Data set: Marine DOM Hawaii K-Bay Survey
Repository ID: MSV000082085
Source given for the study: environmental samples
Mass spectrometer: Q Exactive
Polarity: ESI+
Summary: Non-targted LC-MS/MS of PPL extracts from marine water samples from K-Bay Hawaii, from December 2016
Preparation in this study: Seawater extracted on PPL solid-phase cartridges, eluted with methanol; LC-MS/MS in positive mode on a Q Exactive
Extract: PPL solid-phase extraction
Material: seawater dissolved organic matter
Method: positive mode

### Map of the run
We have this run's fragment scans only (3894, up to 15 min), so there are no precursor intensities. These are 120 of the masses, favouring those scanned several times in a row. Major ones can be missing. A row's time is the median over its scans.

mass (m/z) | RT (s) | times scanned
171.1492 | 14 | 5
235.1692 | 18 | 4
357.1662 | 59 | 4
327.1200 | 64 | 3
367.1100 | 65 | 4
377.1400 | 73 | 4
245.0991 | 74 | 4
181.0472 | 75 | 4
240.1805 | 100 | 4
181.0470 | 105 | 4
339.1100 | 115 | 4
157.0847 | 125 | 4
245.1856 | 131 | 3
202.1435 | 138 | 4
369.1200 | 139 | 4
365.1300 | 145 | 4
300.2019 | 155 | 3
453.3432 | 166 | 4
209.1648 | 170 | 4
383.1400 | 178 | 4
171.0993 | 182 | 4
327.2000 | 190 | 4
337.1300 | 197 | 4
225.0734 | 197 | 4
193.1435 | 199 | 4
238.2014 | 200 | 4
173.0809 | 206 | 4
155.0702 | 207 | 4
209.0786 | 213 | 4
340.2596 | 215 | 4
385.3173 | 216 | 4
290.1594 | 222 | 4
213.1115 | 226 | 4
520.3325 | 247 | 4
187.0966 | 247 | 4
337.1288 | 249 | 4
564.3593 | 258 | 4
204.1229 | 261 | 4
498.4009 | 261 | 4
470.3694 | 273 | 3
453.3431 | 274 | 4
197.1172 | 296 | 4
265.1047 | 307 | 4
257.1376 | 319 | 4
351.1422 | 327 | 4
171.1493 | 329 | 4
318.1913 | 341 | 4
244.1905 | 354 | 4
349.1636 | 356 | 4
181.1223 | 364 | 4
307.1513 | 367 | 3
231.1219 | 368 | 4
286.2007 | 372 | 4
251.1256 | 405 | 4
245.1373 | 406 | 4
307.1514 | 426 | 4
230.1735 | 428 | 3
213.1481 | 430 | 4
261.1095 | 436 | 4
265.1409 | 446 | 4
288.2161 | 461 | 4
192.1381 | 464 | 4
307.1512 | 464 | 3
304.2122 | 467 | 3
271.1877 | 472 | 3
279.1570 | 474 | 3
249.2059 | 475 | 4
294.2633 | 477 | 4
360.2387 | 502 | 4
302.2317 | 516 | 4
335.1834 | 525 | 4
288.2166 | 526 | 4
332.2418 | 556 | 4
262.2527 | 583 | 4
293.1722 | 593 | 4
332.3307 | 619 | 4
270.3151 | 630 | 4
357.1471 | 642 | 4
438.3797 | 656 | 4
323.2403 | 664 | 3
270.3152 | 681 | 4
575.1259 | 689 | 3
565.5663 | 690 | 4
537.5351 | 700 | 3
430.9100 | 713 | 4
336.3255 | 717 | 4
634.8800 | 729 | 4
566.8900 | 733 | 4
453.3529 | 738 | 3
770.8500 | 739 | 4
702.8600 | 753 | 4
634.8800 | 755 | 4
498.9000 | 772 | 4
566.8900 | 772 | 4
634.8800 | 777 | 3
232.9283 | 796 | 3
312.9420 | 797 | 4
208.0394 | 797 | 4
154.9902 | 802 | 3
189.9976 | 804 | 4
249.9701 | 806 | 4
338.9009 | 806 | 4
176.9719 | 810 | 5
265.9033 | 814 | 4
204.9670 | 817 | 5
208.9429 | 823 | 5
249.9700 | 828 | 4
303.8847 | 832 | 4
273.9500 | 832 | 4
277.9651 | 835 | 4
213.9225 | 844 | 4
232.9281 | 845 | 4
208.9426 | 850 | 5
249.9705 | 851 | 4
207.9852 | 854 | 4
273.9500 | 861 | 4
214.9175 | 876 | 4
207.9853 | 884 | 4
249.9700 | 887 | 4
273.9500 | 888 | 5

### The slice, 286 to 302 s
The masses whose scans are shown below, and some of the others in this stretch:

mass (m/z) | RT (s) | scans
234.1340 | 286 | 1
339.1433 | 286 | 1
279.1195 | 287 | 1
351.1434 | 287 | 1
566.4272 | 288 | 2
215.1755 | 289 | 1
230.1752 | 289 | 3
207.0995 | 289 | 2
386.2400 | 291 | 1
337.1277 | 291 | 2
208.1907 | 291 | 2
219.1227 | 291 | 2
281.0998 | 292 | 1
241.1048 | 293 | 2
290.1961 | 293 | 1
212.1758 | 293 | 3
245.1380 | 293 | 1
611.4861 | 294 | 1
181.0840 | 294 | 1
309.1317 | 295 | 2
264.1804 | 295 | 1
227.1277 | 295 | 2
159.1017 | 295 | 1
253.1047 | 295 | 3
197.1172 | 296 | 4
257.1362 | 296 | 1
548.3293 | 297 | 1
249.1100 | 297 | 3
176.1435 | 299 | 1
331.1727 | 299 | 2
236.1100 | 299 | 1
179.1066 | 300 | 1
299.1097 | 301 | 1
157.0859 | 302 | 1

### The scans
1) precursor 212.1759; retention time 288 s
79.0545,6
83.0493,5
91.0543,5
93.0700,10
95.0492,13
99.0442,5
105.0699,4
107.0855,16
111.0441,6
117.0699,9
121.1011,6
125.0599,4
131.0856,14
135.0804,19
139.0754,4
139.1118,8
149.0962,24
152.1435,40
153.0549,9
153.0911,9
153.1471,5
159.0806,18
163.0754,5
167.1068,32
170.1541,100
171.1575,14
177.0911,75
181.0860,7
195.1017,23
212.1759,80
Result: Tentative composition C11H22N3O+. This scan alone may not settle the call.

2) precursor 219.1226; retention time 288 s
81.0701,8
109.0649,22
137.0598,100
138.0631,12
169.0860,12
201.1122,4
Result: Ion C10H19O5+, likely [M+H]+ of C10H18O5; structure open.
Peak assignments: 81.0701 C6H9+; 109.0649 C7H9O+; 137.0598 C8H9O2+; 169.0860 C9H13O3+; 201.1122 C10H17O4+

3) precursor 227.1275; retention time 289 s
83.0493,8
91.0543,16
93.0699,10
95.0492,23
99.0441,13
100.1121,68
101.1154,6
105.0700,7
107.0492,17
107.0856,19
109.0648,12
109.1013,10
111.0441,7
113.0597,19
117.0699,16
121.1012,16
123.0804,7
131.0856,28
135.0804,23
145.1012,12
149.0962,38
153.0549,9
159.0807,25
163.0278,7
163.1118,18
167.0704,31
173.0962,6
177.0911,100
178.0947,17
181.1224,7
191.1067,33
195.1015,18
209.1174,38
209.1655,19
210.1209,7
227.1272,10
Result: Ion formula C12H19O4+; adduct and structure open.
Peak assignments: 83.0493 C5H7O+; 91.0543 C7H7+; 93.0699 C7H9+; 95.0492 C6H7O+; 99.0441 C5H7O2+; 105.0700 C8H9+; 107.0492 C7H7O+; 107.0856 C8H11+; 109.0648 C7H9O+; 109.1013 C8H13+; 111.0441 C6H7O2+; 113.0597 C6H9O2+; 117.0699 C9H9+; 121.1012 C9H13+; 123.0804 C8H11O+; 131.0856 C10H11+; 135.0804 C9H11O+; 145.1012 C11H13+; 149.0962 C10H13O+; 153.0549 C8H9O3+; 159.0807 C11H11O+; 163.1118 C11H15O+; 167.0704 C9H11O3+; 173.0962 C12H13O+; 177.0911 C11H13O2+; 181.1224 C11H17O2+; 191.1067 C12H15O2+; 195.1015 C11H15O3+; 209.1174 C12H17O3+; 227.1272 precursor

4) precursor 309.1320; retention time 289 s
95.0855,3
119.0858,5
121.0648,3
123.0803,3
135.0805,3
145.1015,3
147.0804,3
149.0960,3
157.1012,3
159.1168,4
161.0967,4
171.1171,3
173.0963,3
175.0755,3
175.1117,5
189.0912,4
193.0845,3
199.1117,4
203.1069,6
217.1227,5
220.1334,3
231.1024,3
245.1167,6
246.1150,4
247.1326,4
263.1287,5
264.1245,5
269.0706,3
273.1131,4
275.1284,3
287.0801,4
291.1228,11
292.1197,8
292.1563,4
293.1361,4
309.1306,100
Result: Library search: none. No confident formula. Neutral losses: H2O to 291.1228, CH2O2 + H2O to 245.1167, C6H10O5 to 147.0804. By mass alone: 171.1171 C13H15+, 159.1168 C12H15+, 157.1012 C12H13+, 145.1015 C11H13+, 119.0858 C9H11+, 95.0855 C7H11+.

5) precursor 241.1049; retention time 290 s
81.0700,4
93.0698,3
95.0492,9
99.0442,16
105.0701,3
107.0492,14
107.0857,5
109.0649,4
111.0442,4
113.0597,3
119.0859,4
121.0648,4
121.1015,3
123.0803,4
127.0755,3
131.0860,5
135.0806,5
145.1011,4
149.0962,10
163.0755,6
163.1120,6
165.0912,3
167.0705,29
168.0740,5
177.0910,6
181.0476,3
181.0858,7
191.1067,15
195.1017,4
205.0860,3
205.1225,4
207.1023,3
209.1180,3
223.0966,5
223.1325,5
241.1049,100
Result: Comes out with scan 2, and the two masses fit one molecule, C10H18O5, as [M+H]+ there and [M+Na]+ here. So this ion is probably C10H18NaO5+.
Peak assignments: 81.0700 C6H9+; 93.0698 C7H9+; 95.0492 C6H7O+; 99.0442 C5H7O2+; 105.0701 C8H9+; 107.0492 C7H7O+; 107.0857 C8H11+; 109.0649 C7H9O+; 111.0442 C6H7O2+; 113.0597 C6H9O2+; 119.0859 C9H11+; 121.0648 C8H9O+; 121.1015 C9H13+; 123.0803 C8H11O+; 127.0755 C7H11O2+; 131.0860 C10H11+; 135.0806 C9H11O+; 149.0962 C10H13O+; 163.0755 C10H11O2+; 165.0912 C10H13O2+; 167.0705 C9H11O3+; 181.0476 C7H10NaO4+; 181.0858 C10H13O3+; 241.1049 precursor

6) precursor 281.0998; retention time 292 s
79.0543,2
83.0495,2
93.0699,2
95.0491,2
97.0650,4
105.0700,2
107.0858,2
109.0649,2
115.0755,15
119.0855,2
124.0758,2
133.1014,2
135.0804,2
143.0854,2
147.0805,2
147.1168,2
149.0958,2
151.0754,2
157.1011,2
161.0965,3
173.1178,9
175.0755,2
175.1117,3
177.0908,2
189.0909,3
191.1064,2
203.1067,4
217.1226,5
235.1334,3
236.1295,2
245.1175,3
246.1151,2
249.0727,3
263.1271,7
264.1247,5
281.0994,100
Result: Tentative composition C12H18NaO6+.
Candidates for C12H18O6 [M+Na]+, with the chance of each: triethyl (E)-prop-1-ene-1,2,3-tricarboxylate, CCOC(=O)C=C(CC(=O)OCC)C(=O)OCC, p=0.13; other, p=0.87
Peak assignments: 79.0543 C6H7+; 83.0495 C5H7O+; 93.0699 C7H9+; 95.0491 C6H7O+; 97.0650 C6H9O+; 105.0700 C8H9+; 107.0858 C8H11+; 109.0649 C7H9O+; 115.0755 C6H11O2+; 119.0855 C9H11+; 133.1014 C10H13+; 135.0804 C9H11O+; 143.0854 C11H11+; 147.0805 C10H11O+; 149.0958 C10H13O+; 151.0754 C9H11O2+; 161.0965 C11H13O+; 173.1178 C9H17O3+; 175.0755 C11H11O2+; 177.0908 C11H13O2+; 189.0909 C12H13O2+; 249.0727 C11H14NaO5+; 281.0994 precursor

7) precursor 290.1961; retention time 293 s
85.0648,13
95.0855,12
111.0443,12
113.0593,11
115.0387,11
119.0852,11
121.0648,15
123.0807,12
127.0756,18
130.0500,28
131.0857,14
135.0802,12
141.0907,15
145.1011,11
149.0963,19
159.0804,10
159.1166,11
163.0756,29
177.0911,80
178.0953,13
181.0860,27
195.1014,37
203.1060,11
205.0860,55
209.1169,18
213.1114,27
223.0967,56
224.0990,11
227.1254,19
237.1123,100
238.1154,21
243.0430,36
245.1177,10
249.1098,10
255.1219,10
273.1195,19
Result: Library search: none. No confident formula. By mass alone: 130.0500 C5H8NO3+, 127.0756 C7H11O2+, 115.0387 C5H7O3+, 95.0855 C7H11+.

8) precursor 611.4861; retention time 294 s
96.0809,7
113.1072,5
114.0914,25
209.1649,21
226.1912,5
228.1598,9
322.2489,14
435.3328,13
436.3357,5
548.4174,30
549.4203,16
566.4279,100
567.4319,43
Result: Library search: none. No confident formula. Neutral losses: C2H7N to 566.4279. By mass alone: 96.0809 C6H10N+.

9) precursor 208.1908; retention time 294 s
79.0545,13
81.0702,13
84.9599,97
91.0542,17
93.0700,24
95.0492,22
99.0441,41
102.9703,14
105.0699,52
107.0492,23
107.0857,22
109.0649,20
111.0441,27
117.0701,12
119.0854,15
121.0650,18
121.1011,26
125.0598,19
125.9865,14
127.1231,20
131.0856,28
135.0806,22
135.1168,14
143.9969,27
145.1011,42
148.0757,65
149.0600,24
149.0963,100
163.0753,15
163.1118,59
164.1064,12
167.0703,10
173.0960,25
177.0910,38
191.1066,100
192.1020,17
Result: Reads as inorganic or metal-containing ion. This scan alone may not settle the call.

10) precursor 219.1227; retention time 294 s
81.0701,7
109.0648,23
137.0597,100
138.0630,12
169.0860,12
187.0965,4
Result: Ion C10H19O5+, likely [M+H]+ of C10H18O5; structure open.
Peak assignments: 81.0701 C6H9+; 109.0648 C7H9O+; 137.0597 C8H9O2+; 169.0860 C9H13O3+; 187.0965 C9H15O4+

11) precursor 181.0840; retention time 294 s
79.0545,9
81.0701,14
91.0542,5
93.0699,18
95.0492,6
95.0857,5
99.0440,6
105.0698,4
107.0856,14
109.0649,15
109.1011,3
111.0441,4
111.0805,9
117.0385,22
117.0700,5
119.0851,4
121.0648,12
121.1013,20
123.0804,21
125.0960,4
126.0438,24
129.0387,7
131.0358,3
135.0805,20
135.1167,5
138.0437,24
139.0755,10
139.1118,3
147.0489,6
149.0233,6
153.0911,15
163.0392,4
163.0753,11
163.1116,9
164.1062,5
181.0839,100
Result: Tentative composition C8H14NaO3+. This spectrum alone may not be enough to confirm it.
Peak assignments: 79.0545 C6H7+; 81.0701 C6H9+; 91.0542 C7H7+; 93.0699 C7H9+; 95.0492 C6H7O+; 95.0857 C7H11+; 99.0440 C5H7O2+; 105.0698 C8H9+; 107.0856 C8H11+; 109.0649 C7H9O+; 111.0441 C6H7O2+; 111.0805 C7H11O+; 121.0648 C8H9O+; 123.0804 C8H11O+; 139.0755 C8H11O2+; 181.0839 precursor

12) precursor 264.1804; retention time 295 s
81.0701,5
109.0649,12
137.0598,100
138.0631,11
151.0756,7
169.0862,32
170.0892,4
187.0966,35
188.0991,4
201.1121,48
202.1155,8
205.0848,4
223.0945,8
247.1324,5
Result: Tentative composition C12H26NO5+. This spectrum alone may not be enough to confirm it.
Peak assignments: 81.0701 C6H9+; 109.0649 C7H9O+; 137.0598 C8H9O2+; 151.0756 C9H11O2+; 169.0862 C9H13O3+; 187.0966 C9H15O4+; 201.1121 C10H17O4+

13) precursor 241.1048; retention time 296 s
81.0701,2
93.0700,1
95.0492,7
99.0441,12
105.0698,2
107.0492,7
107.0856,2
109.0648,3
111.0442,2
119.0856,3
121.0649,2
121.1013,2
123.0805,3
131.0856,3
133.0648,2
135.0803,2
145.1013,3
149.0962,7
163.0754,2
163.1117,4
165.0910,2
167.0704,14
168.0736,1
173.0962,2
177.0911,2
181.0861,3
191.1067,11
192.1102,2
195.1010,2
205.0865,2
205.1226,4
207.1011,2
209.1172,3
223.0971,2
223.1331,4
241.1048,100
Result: Comes out with scan 2, and the two masses fit one molecule, C10H18O5, as [M+H]+ there and [M+Na]+ here. So this ion is probably C10H18NaO5+.
Peak assignments: 81.0701 C6H9+; 93.0700 C7H9+; 95.0492 C6H7O+; 99.0441 C5H7O2+; 105.0698 C8H9+; 107.0492 C7H7O+; 107.0856 C8H11+; 109.0648 C7H9O+; 111.0442 C6H7O2+; 119.0856 C9H11+; 121.0649 C8H9O+; 121.1013 C9H13+; 123.0805 C8H11O+; 131.0856 C10H11+; 133.0648 C9H9O+; 135.0803 C9H11O+; 149.0962 C10H13O+; 163.0754 C10H11O2+; 165.0910 C10H13O2+; 167.0704 C9H11O3+; 181.0861 C10H13O3+; 241.1048 precursor

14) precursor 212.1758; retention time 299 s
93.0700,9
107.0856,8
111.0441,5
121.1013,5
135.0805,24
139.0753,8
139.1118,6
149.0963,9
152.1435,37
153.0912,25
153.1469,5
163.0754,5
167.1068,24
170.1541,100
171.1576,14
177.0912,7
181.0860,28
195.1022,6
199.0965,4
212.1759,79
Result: Ion C11H22N3O+, likely [M+H]+ of C11H21N3O; structure open.
Peak assignments: 93.0700 C7H9+; 107.0856 C8H11+; 121.1013 C9H13+; 139.1118 C9H15O+; 152.1435 C10H18N+; 170.1541 C10H20NO+; 212.1759 precursor

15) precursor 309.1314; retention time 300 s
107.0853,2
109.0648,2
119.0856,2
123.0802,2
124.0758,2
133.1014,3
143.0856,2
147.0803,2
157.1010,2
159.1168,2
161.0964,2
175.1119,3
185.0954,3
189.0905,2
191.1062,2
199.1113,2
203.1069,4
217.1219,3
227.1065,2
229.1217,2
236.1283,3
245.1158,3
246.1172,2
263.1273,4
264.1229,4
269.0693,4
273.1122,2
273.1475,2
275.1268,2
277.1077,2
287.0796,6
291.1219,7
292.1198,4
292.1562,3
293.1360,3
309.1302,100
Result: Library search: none. No confident formula. Neutral losses: H2O to 291.1219, CH2O2 to 263.1273, CH2O2 + H2O to 245.1158. By mass alone: 159.1168 C12H15+, 157.1010 C12H13+, 143.0856 C11H11+, 133.1014 C10H13+, 119.0856 C9H11+, 107.0853 C8H11+.

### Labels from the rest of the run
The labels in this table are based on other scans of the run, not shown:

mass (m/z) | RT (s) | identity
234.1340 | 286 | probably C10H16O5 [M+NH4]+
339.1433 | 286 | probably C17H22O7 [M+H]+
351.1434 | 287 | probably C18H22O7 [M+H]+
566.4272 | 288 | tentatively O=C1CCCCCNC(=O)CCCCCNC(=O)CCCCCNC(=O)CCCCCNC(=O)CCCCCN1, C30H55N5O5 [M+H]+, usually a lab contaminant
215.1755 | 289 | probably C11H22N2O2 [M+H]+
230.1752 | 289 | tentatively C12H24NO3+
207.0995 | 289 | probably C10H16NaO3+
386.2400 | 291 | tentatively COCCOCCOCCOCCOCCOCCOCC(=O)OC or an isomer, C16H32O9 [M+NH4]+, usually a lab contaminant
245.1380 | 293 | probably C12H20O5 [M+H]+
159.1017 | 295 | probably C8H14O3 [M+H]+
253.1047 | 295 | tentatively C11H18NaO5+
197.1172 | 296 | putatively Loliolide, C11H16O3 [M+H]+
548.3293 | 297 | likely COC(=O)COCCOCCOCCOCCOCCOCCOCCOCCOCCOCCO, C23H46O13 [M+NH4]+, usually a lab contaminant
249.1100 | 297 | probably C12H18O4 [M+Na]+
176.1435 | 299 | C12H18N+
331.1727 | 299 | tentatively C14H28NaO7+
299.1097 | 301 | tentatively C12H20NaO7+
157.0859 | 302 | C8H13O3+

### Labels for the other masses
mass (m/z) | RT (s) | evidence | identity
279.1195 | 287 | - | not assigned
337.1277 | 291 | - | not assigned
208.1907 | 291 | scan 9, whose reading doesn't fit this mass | not assigned
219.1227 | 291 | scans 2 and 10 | probably C10H18O5 [M+H]+
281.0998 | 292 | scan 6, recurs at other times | tentatively C12H18NaO6+ (perhaps background, or a peak's tail)
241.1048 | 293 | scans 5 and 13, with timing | probably [M+Na]+ of the molecule that gives 219.1227 (C10H18O5)
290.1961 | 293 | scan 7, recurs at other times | not assigned (perhaps background, or a peak's tail)
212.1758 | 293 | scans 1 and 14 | probably C11H21N3O [M+H]+
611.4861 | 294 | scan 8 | not assigned
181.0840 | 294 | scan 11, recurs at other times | tentatively C8H14NaO3+ (perhaps background, or a peak's tail)
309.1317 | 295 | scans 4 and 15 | not assigned
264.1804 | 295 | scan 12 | tentatively C12H26NO5+
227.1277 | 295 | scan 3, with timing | probably [M+H-H2O]+ of the molecule that gives 245.1380 (C12H20O5)
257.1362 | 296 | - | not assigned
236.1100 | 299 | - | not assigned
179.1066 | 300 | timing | probably [M+H-H2O]+ of the molecule that gives 197.1172 (putatively Loliolide)

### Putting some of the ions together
- At 291 s, 2 masses probably come from one molecule, C10H18O5: 219.1227 [M+H]+ and 241.1048 [M+Na]+.
- At 293 s, 2 masses probably come from one molecule, C12H20O5: 245.1380 [M+H]+ and 227.1277 [M+H-H2O]+.
- At 296 s, 2 masses probably come from one molecule, putatively Loliolide (C11H16O3): 197.1172 [M+H]+ and 179.1066 [M+H-H2O]+.